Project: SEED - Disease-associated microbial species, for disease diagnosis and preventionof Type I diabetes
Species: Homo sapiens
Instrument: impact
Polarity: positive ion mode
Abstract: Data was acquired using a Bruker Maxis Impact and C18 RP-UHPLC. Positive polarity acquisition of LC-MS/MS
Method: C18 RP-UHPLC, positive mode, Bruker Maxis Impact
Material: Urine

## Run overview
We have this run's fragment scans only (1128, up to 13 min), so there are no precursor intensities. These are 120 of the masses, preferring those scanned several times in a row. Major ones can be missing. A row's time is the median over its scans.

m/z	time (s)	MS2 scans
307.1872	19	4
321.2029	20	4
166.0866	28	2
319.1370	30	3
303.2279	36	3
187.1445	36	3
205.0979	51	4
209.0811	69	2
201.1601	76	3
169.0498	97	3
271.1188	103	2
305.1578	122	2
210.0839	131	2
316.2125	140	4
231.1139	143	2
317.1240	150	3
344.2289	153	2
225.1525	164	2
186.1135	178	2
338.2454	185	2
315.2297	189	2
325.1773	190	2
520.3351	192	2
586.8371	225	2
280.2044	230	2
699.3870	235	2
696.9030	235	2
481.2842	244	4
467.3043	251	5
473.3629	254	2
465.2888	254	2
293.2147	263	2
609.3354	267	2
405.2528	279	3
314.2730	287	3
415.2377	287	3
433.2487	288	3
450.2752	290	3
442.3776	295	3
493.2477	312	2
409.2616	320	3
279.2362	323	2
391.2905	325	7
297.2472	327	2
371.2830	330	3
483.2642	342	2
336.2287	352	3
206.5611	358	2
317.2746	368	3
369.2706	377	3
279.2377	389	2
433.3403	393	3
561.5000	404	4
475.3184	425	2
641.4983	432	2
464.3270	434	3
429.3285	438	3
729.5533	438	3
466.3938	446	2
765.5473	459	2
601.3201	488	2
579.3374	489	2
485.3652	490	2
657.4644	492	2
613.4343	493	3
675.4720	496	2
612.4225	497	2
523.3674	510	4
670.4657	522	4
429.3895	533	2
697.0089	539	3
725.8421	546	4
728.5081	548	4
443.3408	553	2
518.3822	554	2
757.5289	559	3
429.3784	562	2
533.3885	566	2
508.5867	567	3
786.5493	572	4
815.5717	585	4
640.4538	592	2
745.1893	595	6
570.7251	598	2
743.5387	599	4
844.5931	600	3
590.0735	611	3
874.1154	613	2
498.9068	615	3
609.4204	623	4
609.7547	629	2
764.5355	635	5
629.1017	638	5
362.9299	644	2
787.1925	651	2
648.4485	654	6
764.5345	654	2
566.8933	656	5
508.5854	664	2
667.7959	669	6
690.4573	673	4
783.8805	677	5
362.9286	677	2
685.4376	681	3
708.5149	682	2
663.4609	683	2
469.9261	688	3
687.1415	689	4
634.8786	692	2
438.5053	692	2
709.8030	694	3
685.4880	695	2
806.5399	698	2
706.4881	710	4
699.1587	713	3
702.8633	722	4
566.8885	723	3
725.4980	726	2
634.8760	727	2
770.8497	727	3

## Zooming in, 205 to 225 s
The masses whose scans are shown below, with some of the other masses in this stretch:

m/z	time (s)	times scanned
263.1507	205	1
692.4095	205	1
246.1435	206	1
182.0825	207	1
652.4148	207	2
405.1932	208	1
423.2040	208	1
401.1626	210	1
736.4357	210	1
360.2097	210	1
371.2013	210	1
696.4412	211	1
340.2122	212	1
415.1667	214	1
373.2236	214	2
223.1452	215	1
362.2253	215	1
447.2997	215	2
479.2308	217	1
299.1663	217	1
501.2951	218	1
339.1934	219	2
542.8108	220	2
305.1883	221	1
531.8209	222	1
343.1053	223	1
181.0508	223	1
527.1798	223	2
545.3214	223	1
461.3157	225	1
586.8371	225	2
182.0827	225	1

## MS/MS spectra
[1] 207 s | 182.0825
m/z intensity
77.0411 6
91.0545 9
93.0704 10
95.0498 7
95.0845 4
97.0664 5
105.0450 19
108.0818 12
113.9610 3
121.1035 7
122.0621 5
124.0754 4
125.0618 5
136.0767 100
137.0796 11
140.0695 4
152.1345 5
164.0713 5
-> Likely formula C9H11NO3 ([M+H]+, ion C9H12NO3+). (p = 0.85).
Fragment ions: m/z 91.0545 C7H7+ (loss of C2H5NO3); m/z 93.0704 C7H9+ (loss of C2H3NO3); m/z 95.0498 C6H7O+ (loss of C3H5NO2); m/z 108.0818 C7H10N+ (loss of C2H2O3); m/z 136.0767 C8H10NO+ (loss of CH2O2); m/z 164.0713 C9H10NO2+ (loss of H2O)

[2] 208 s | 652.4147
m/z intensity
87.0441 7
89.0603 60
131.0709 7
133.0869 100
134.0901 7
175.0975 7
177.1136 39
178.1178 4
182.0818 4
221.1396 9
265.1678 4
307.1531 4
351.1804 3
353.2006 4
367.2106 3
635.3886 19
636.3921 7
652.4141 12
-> C28H58O15, [M+NH4]+: HO-PEG14-OH or an isomer (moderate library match). OCCOCCOCCOCCOCCOCCOCCOCCOCCOCCOCCOCCOCCOCCO.
Fragment ions: m/z 87.0441 C4H7O2+; m/z 89.0603 C4H9O2+; m/z 131.0709 C6H11O3+; m/z 133.0869 C6H13O3+; m/z 175.0975 C8H15O4+; m/z 177.1136 C8H17O4+; m/z 221.1396 C10H21O5+; m/z 635.3886 C28H59O15+ (loss of NH3); m/z 652.4141 C28H62NO15+ (precursor)

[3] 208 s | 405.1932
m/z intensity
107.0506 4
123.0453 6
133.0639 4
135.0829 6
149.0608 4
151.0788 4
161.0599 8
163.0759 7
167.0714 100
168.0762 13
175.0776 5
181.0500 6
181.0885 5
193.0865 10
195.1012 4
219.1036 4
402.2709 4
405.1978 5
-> The ion is C22H29O7+. (p = 1.00).
Fragment ions: m/z 107.0506 C7H7O+; m/z 123.0453 C7H7O2+; m/z 161.0599 C10H9O2+; m/z 163.0759 C10H11O2+; m/z 167.0714 C9H11O3+; m/z 181.0500 C9H9O4+; m/z 193.0865 C11H13O3+; m/z 195.1012 C11H15O3+; m/z 219.1036 C13H15O3+ (loss of C9H14O4)

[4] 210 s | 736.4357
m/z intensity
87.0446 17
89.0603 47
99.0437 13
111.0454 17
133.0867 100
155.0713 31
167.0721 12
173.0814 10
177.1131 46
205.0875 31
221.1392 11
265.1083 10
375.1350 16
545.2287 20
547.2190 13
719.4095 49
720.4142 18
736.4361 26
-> Best ion formula, uncertain: C32H66NO17+. (p = 0.56).
Fragment ions: m/z 87.0446 C4H7O2+; m/z 89.0603 C4H9O2+; m/z 99.0437 C5H7O2+; m/z 111.0454 C6H7O2+; m/z 133.0867 C6H13O3+; m/z 155.0713 C8H11O3+; m/z 173.0814 C8H13O4+; m/z 177.1131 C8H17O4+; m/z 205.0875 C12H13O3+; m/z 221.1392 C10H21O5+; m/z 265.1083 C14H17O5+; m/z 375.1350 C19H21NO7+•; m/z 719.4095 C32H63O17+ (loss of NH3); m/z 736.4361 C32H66NO17+ (precursor)

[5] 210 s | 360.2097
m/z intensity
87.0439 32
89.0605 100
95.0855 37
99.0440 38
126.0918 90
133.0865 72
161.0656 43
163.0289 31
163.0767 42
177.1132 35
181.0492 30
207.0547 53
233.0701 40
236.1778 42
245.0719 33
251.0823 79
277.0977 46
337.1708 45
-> Fragments with one fitting formula: 95.0855 C7H11+, 89.0605 C4H9O2+, 87.0439 C4H7O2+. No confident formula. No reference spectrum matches.

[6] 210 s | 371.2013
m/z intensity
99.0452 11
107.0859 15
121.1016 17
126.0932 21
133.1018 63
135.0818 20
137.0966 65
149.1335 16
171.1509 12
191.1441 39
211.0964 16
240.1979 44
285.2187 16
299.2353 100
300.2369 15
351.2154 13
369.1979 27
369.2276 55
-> Fragments with one fitting formula: 171.1509 C9H19N2O+, 149.1335 C11H17+, 135.0818 C9H11O+, 133.1018 C10H13+, 121.1016 C9H13+, 107.0859 C8H11+, 99.0452 C5H7O2+. Ranked ion formulas (unconfirmed): C18H31N2O4S+, score 0.18. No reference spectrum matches.

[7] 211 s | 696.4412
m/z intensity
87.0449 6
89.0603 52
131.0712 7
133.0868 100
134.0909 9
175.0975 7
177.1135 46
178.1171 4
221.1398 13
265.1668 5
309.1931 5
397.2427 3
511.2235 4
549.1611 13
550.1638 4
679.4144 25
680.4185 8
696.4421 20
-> Likely HO-PEG15-OH, OCCOCCOCCOCCOCCOCCOCCOCCOCCOCCOCCOCCOCCOCCOCCO (C30H62O16, [M+NH4]+). (p = 0.75).
Fragment ions: m/z 87.0449 C4H7O2+; m/z 89.0603 C4H9O2+; m/z 131.0712 C6H11O3+; m/z 133.0868 C6H13O3+; m/z 175.0975 C8H15O4+; m/z 177.1135 C8H17O4+; m/z 221.1398 C10H21O5+; m/z 265.1668 C12H25O6+; m/z 309.1931 C14H29O7+; m/z 511.2235 C18H39O16+ (loss of C12H27N); m/z 679.4144 C30H63O16+ (loss of NH3); m/z 696.4421 C30H66NO16+ (precursor)
Structure candidates for C30H62O16 [M+NH4]+, most likely first: 0.75 HO-PEG15-OH, OCCOCCOCCOCCOCCOCCOCCOCCOCCOCCOCCOCCOCCOCCOCCO; 0.25 not listed

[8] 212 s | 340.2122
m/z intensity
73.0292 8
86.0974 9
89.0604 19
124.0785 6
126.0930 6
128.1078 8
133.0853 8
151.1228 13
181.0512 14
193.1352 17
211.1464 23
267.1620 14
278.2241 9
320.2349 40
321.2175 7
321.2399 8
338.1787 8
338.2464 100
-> Fragments with one fitting formula: 151.1228 C9H15N2+, 89.0604 C4H9O2+, 86.0974 C5H12N+, 73.0292 C3H5O2+. No confident formula. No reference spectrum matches.

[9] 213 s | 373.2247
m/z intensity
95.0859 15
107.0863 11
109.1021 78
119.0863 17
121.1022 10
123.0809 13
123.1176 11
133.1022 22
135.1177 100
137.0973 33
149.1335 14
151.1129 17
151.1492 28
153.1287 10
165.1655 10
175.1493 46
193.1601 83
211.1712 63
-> Likely formula C19H32O7 ([M+H]+, ion C19H33O7+). (p = 0.98).
Fragment ions: m/z 95.0859 C7H11+; m/z 107.0863 C8H11+; m/z 109.1021 C8H13+; m/z 119.0863 C9H11+; m/z 121.1022 C9H13+; m/z 123.0809 C8H11O+; m/z 123.1176 C9H15+; m/z 133.1022 C10H13+; m/z 135.1177 C10H15+; m/z 137.0973 C9H13O+; m/z 149.1335 C11H17+; m/z 151.1129 C10H15O+; m/z 151.1492 C11H19+; m/z 153.1287 C10H17O+; m/z 165.1655 C12H21+; m/z 175.1493 C13H19+ (loss of C6H14O7); m/z 193.1601 C13H21O+ (loss of C6H12O6); m/z 211.1712 C13H23O2+ (loss of C6H10O5)
Structure candidates for C19H32O7 [M+H]+, most likely first: 0.12 CC1=CC(=O)CC(C)(C)C1CCC(C)OC1OC(CO)C(O)C(O)C1O; 0.88 not listed

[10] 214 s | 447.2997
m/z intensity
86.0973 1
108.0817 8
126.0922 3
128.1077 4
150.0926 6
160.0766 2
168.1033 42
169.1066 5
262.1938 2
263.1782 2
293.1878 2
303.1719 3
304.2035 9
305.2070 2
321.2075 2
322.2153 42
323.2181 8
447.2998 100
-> Best ion formula, uncertain: C24H39N4O4+. (p = 0.78).
Fragment ions: m/z 108.0817 C7H10N+; m/z 126.0922 C7H12NO+; m/z 128.1077 C7H14NO+; m/z 150.0926 C9H12NO+; m/z 160.0766 C10H10NO+; m/z 168.1033 C9H14NO2+; m/z 293.1878 C16H25N2O3+ (loss of C8H14N2O); m/z 303.1719 C17H23N2O3+ (loss of C7H16N2O); m/z 304.2035 C17H26N3O2+ (loss of C7H13NO2); m/z 321.2075 C19H29O4+ (loss of C5H10N4); m/z 447.2998 C24H39N4O4+ (precursor)

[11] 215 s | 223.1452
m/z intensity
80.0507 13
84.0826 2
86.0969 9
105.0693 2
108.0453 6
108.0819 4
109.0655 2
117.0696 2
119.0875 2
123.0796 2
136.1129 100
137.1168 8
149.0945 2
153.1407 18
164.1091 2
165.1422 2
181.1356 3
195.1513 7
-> Best ion formula, uncertain: C12H19N2O2+. (p = 0.80).
Fragment ions: m/z 80.0507 C5H6N+ (loss of C7H13NO2); m/z 86.0969 C5H12N+ (loss of C7H7NO2); m/z 108.0453 C6H6NO+ (loss of C6H13NO); m/z 136.1129 C9H14N+ (loss of C3H5NO2)

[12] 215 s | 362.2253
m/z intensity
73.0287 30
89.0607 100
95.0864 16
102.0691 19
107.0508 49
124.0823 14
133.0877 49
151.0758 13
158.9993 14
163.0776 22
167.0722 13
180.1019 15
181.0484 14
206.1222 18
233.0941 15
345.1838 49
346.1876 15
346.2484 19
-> Fragments with one fitting formula: 95.0864 C7H11+, 89.0607 C4H9O2+, 73.0287 C3H5O2+. No confident formula. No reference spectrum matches.

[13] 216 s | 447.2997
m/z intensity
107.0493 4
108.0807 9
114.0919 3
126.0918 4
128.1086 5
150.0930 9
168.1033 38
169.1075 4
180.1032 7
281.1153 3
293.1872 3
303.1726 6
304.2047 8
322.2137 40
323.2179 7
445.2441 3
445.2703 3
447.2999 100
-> Best ion formula, uncertain: C24H39N4O4+. (p = 0.78).
Fragment ions: m/z 107.0493 C7H7O+; m/z 108.0807 C7H10N+; m/z 114.0919 C6H12NO+; m/z 126.0918 C7H12NO+; m/z 150.0930 C9H12NO+; m/z 168.1033 C9H14NO2+; m/z 180.1032 C10H14NO2+; m/z 293.1872 C16H25N2O3+ (loss of C8H14N2O); m/z 303.1726 C17H23N2O3+ (loss of C7H16N2O); m/z 322.2137 C17H28N3O3+ (loss of C7H11NO); m/z 447.2999 C24H39N4O4+ (precursor)

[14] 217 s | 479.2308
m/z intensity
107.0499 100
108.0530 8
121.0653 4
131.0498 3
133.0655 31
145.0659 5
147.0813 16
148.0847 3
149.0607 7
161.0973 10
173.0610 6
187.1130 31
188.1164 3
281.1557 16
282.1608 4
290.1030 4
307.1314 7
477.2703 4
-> Tentatively OCC1OC(OC(CCc2ccc(O)cc2)CC(O)CCc2ccc(O)cc2)C(O)C(O)C1O or a related isomer (C25H34O9, [M+H]+). (p = 0.51).
Fragment ions: m/z 107.0499 C7H7O+; m/z 121.0653 C8H9O+; m/z 133.0655 C9H9O+; m/z 145.0659 C10H9O+; m/z 147.0813 C10H11O+; m/z 149.0607 C9H9O2+; m/z 161.0973 C11H13O+; m/z 173.0610 C11H9O2+; m/z 187.1130 C13H15O+; m/z 281.1557 C19H21O2+ (loss of C6H14O7)
Structure candidates for C25H34O9 [M+H]+, most likely first: 0.32 OCC1OC(OC(CCc2ccc(O)cc2)CC(O)CCc2ccc(O)cc2)C(O)C(O)C1O; 0.04 OCC1OC(OC(CCc2ccc(O)cc2)C(O)CCCc2ccc(O)cc2)C(O)C(O)C1O; 0.64 not listed

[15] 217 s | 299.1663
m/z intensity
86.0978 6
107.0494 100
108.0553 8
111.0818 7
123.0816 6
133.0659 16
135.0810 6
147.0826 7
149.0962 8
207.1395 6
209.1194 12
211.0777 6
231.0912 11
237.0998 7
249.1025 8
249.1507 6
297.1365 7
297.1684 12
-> Best ion formula, uncertain: C19H23O3+. (p = 0.80).
Fragment ions: m/z 107.0494 C7H7O+ (loss of C12H16O2); m/z 111.0818 C7H11O+ (loss of C12H12O2); m/z 123.0816 C8H11O+ (loss of C11H12O2); m/z 133.0659 C9H9O+ (loss of C10H14O2); m/z 135.0810 C9H11O+ (loss of C10H12O2); m/z 149.0962 C10H13O+ (loss of C9H10O2); m/z 207.1395 C13H19O2+ (loss of C6H4O); m/z 249.1507 C15H21O3+ (loss of C4H2)

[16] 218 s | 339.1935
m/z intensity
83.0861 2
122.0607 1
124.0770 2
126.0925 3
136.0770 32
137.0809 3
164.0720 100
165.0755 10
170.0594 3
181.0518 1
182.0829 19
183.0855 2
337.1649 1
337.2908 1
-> Fragments with one fitting formula: 136.0770 C8H10NO+. Ranked ion formulas (unconfirmed): C17H27N2O5+, score 0.19. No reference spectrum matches.

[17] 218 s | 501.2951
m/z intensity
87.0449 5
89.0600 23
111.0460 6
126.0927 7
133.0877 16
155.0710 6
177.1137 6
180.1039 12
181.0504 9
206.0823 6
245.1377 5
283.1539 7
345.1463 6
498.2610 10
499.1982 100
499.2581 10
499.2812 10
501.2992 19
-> Fragments with one fitting formula: 126.0927 C7H12NO+, 89.0600 C4H9O2+, 87.0449 C4H7O2+. No confident formula. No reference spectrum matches.

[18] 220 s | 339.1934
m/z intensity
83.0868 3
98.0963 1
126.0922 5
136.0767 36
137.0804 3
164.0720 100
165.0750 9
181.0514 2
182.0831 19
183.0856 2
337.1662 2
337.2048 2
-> Fragments with one fitting formula: 136.0767 C8H10NO+, 126.0922 C7H12NO+. Ranked ion formulas (unconfirmed): C17H27N2O5+, score 0.21. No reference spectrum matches.

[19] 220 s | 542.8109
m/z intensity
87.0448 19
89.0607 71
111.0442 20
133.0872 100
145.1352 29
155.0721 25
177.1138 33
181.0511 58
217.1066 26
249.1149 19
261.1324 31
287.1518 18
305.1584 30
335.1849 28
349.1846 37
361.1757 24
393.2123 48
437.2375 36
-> Fragments with one fitting formula: 89.0607 C4H9O2+, 87.0448 C4H7O2+. No confident formula. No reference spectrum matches.

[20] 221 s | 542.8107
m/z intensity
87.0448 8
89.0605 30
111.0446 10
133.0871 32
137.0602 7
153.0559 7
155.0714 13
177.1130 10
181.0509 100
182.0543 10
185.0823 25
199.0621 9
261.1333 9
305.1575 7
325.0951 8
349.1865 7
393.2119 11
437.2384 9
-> Fragments with one fitting formula: 155.0714 C8H11O3+, 153.0559 C8H9O3+, 133.0871 C6H13O3+, 89.0605 C4H9O2+, 87.0448 C4H7O2+. No confident formula. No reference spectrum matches.

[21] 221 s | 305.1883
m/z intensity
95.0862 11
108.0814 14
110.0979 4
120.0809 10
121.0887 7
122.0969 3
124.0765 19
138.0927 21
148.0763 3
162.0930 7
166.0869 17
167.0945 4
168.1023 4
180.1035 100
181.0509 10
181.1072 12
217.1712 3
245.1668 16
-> The ion is C17H25N2O3+. (p = 0.98).
Fragment ions: m/z 95.0862 C7H11+; m/z 108.0814 C7H10N+ (loss of C10H15NO3); m/z 120.0809 C8H10N+ (loss of C9H15NO3); m/z 124.0765 C7H10NO+ (loss of C10H15NO2); m/z 138.0927 C8H12NO+ (loss of C9H13NO2); m/z 162.0930 C10H12NO+ (loss of C7H13NO2); m/z 166.0869 C9H12NO2+ (loss of C8H13NO); m/z 168.1023 C9H14NO2+ (loss of C8H11NO); m/z 180.1035 C10H14NO2+ (loss of C7H11NO); m/z 245.1668 C15H21N2O+ (loss of C2H4O2)

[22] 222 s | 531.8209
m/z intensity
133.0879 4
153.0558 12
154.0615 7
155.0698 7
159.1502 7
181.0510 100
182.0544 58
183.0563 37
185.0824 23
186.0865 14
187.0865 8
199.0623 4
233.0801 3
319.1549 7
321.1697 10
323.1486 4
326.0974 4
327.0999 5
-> Fragments with one fitting formula: 159.1502 C8H19N2O+, 153.0558 C8H9O3+. No confident formula. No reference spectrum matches.

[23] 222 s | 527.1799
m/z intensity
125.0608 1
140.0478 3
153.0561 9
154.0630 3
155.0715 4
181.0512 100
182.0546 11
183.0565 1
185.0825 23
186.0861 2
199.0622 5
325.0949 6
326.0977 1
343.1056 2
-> Tentatively COc1cc(C(=O)OCC2OC(Oc3cc(OC)c(OC)c(OC)c3)C(O)C(O)C2O)cc(OC)c1O or a related isomer (C24H30O13, [M+H]+). (p = 0.53). Class: Tannins.
Fragment ions: m/z 153.0561 C8H9O3+; m/z 155.0715 C8H11O3+; m/z 181.0512 C9H9O4+; m/z 185.0825 C9H13O4+; m/z 199.0622 C9H11O5+; m/z 325.0949 C15H17O8+
Structure candidates for C24H30O13 [M+H]+, most likely first: 0.12 COc1cc(C(=O)OCC2OC(Oc3cc(OC)c(OC)c(OC)c3)C(O)C(O)C2O)cc(OC)c1O; 0.04 COc1cc(OC)c(OC2OC(COC(=O)c3cc(OC)c(O)c(OC)c3)C(O)C(O)C2O)c(OC)c1 (in silico); 0.84 not listed

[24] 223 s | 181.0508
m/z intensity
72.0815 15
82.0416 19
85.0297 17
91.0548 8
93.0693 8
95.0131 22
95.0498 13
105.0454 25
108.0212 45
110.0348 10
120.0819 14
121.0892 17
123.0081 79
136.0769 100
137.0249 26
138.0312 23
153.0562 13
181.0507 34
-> Neutral losses: CO to 153.0562, C3H2O3 to 95.0498. Fragments with one fitting formula: 95.0131 C5H3O2+, 91.0548 C7H7+, 85.0297 C4H5O2+. No confident formula. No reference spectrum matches.

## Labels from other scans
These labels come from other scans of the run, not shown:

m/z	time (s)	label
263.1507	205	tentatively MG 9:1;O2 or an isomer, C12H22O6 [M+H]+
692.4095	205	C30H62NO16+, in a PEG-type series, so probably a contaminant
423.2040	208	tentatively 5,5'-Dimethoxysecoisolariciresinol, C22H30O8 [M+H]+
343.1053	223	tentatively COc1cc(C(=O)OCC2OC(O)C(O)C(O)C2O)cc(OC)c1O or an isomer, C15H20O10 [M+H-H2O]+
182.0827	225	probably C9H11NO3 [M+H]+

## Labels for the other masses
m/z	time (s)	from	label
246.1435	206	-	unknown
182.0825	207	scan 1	probably C9H11NO3 [M+H]+
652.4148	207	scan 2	tentatively HO-PEG14-OH or an isomer, C28H58O15 [M+NH4]+, usually a lab contaminant
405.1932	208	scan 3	C22H29O7+
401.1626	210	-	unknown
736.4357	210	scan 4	tentatively C32H66NO17+, in a PEG-type series, so probably a contaminant
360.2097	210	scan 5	unknown
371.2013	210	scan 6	unknown
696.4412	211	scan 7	likely HO-PEG15-OH, C30H62O16 [M+NH4]+, usually a lab contaminant
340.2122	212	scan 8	unknown
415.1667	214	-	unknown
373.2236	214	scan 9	probably C19H32O7 [M+H]+
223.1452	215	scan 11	tentatively C12H19N2O2+
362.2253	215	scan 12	unknown
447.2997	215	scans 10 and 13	tentatively C24H39N4O4+
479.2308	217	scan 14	tentatively OCC1OC(OC(CCc2ccc(O)cc2)CC(O)CCc2ccc(O)cc2)C(O)C(O)C1O or an isomer, C25H34O9 [M+H]+
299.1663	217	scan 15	tentatively C19H23O3+
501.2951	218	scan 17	unknown
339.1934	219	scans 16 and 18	unknown
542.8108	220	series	likely an ethoxylated polymer, in a series with steps of C2H4O
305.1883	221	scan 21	C17H25N2O3+
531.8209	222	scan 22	unknown
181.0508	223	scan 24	unknown
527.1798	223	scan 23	tentatively COc1cc(C(=O)OCC2OC(Oc3cc(OC)c(OC)c(OC)c3)C(O)C(O)C2O)cc(OC)c1O or an isomer, C24H30O13 [M+H]+
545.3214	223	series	likely an ethoxylated polymer, in a series with steps of C2H4O
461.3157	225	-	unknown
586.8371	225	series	likely an ethoxylated polymer, in a series with steps of C2H4O